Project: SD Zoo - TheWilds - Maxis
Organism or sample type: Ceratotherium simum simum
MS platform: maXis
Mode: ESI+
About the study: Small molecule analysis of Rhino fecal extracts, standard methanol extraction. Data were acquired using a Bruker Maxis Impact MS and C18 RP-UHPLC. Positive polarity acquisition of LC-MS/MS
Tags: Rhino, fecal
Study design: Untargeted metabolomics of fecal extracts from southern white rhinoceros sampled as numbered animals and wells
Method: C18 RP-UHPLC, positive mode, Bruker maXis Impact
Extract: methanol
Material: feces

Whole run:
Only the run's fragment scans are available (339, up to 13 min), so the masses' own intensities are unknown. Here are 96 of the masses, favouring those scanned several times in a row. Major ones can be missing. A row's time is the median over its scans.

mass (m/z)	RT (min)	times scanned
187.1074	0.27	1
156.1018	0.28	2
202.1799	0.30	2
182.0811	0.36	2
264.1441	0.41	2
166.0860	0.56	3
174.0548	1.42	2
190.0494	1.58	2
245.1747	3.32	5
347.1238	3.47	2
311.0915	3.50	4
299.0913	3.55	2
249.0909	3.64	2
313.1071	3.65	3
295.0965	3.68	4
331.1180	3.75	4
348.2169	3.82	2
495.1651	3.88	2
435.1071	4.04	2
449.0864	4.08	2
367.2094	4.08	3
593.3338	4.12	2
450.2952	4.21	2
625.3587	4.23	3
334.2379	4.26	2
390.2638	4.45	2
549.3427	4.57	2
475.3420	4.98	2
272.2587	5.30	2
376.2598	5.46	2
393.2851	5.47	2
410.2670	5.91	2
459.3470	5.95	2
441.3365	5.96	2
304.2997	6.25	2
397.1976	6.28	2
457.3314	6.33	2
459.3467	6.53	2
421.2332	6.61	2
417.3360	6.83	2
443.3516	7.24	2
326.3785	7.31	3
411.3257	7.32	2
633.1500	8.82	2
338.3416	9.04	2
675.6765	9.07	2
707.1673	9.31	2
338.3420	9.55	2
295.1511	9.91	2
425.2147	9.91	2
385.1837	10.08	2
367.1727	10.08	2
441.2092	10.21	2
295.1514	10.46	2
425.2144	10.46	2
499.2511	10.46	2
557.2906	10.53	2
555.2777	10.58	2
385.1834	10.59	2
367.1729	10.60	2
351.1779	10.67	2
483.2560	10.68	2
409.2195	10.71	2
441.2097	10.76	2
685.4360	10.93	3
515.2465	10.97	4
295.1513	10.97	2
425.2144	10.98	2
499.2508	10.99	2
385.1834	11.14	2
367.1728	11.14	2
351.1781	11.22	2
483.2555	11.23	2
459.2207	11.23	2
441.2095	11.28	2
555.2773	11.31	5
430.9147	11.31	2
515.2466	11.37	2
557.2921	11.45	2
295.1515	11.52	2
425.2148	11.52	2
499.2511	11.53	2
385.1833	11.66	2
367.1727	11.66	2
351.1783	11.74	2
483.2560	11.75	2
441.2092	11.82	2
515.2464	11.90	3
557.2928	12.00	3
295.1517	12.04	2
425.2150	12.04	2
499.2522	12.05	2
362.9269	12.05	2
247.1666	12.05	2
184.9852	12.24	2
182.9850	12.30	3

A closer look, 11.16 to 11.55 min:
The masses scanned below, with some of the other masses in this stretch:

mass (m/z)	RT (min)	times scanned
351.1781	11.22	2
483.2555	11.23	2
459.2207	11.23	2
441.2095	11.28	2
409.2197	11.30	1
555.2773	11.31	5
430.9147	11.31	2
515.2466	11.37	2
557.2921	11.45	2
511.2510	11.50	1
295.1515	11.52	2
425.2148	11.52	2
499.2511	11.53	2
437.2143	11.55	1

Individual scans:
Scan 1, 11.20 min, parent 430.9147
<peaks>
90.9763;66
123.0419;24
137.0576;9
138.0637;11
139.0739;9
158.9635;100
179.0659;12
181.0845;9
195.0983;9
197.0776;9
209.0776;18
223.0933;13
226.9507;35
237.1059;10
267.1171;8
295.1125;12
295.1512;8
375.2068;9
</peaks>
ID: Likely salt cluster ion. A better scan would help confirm this. Confidence 0.64.

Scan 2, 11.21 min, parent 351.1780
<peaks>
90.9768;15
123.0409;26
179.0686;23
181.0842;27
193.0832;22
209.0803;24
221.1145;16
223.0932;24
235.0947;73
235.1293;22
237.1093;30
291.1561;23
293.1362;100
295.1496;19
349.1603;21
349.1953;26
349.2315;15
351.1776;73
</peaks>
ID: C17H28NaO6+; most likely C17H28O6 as [M+Na]+. No structure assigned. Confidence 0.83.
Fragment ions:
179.0686: C8H12NaO3+
181.0842: C8H14NaO3+
193.0832: C9H14NaO3+
209.0803: C11H13O4+
221.1145: C11H18NaO3+
223.0932: C10H16NaO4+
235.0947: C11H16NaO4+
235.1293: C12H20NaO3+
291.1561: C15H24NaO4+ loss of C2H4O2
293.1362: C14H22NaO5+ loss of C3H6O
351.1776: C17H28NaO6+ precursor

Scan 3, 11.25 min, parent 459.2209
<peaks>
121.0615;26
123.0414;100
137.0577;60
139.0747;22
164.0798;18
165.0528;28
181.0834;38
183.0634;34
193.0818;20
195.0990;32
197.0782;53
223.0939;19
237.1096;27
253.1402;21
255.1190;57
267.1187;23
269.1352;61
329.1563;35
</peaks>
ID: Ion formula probably C20H36NaO10+. This ion alone may not settle the call. Confidence 0.77.
Fragment ions:
121.0615: C6H10NaO+
137.0577: C6H10NaO2+
139.0747: C8H11O2+
165.0528: C7H10NaO3+
181.0834: C8H14NaO3+
183.0634: C7H12NaO4+
195.0990: C9H16NaO3+
197.0782: C8H14NaO4+
223.0939: C10H16NaO4+
253.1402: C12H22NaO4+
255.1190: C11H20NaO5+
269.1352: C12H22NaO5+
329.1563: C14H26NaO7+

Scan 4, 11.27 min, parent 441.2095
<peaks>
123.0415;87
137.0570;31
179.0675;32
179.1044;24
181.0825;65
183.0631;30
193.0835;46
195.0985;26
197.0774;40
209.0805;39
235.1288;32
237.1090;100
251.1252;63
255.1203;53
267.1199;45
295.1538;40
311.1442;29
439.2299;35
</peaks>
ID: C20H34NaO9+; most likely C20H34O9 as [M+Na]+. No structure assigned. A better scan would help confirm this. Confidence 0.81.
Fragment ions:
137.0570: C6H10NaO2+
179.0675: C8H12NaO3+
179.1044: C9H16NaO2+
181.0825: C8H14NaO3+
183.0631: C7H12NaO4+
193.0835: C9H14NaO3+
195.0985: C9H16NaO3+
197.0774: C8H14NaO4+
209.0805: C11H13O4+
251.1252: C12H20NaO4+
255.1203: C11H20NaO5+
267.1199: C12H20NaO5+
295.1538: C16H23O5+

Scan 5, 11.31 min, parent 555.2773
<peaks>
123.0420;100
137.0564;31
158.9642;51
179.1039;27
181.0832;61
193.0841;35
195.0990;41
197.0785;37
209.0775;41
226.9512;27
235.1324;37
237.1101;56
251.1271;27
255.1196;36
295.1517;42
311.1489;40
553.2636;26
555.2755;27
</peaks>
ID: Tentative formulas, best first: C26H44NaO11+ 0.18.

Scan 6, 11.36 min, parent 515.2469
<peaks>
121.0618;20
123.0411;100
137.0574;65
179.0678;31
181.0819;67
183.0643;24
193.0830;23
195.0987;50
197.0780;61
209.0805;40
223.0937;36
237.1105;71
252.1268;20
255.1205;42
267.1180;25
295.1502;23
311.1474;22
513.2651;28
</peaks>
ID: Ion formula probably C23H40NaO11+. A better scan would help confirm this. Confidence 0.70.
Fragment ions:
121.0618: C6H10NaO+
137.0574: C6H10NaO2+
179.0678: C8H12NaO3+
183.0643: C9H11O4+
193.0830: C9H14NaO3+
195.0987: C9H16NaO3+
197.0780: C8H14NaO4+
209.0805: C11H13O4+
223.0937: C10H16NaO4+
255.1205: C11H20NaO5+
267.1180: C21H15+
295.1502: C14H24NaO5+

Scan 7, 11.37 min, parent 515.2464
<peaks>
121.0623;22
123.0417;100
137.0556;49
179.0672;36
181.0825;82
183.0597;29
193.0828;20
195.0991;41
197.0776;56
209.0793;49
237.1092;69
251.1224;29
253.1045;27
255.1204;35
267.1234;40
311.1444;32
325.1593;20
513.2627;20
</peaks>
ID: Ion formula probably C23H40NaO11+. A better scan would help confirm this. Confidence 0.71.
Fragment ions:
121.0623: C6H10NaO+
179.0672: C8H12NaO3+
181.0825: C8H14NaO3+
193.0828: C9H14NaO3+
195.0991: C9H16NaO3+
197.0776: C8H14NaO4+
209.0793: C9H14NaO4+
253.1045: C11H18NaO5+
255.1204: C11H20NaO5+
267.1234: C14H19O5+

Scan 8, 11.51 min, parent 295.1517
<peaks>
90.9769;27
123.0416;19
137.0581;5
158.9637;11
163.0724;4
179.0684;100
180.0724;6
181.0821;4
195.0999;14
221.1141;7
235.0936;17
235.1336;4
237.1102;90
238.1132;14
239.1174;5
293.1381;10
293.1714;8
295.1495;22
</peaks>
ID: Ion formula probably C14H24NaO5+. Confidence 0.80.
Fragment ions:
137.0581: C6H10NaO2+
163.0724: C8H12NaO2+
179.0684: C8H12NaO3+
195.0999: C9H16NaO3+
221.1141: C11H18NaO3+ loss of C3H6O2
235.0936: C11H16NaO4+ loss of C3H8O
235.1336: C14H19O3+
295.1495: C14H24NaO5+ precursor
Possible structures for C14H24O5 [M+Na]+ (probability):
1,2-bis[(4S)-2,2-dimethyl-1,3-dioxolan-4-yl]but-3-en-2-ol, C=CC(O)(CC1COC(C)(C)O1)C1COC(C)(C)O1 0.16
none of these 0.84

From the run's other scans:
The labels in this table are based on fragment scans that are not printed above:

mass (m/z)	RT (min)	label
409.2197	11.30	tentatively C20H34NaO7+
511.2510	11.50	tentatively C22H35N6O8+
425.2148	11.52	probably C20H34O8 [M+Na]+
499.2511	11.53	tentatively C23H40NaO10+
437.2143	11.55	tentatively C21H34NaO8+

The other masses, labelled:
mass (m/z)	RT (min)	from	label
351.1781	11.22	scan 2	probably C17H28O6 [M+Na]+
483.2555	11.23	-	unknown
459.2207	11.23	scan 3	tentatively C20H36NaO10+
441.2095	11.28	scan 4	probably C20H34O9 [M+Na]+
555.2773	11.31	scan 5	unknown
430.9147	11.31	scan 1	probably a salt cluster ion
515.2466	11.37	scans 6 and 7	tentatively C23H40NaO11+
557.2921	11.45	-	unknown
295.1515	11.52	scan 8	tentatively C14H24NaO5+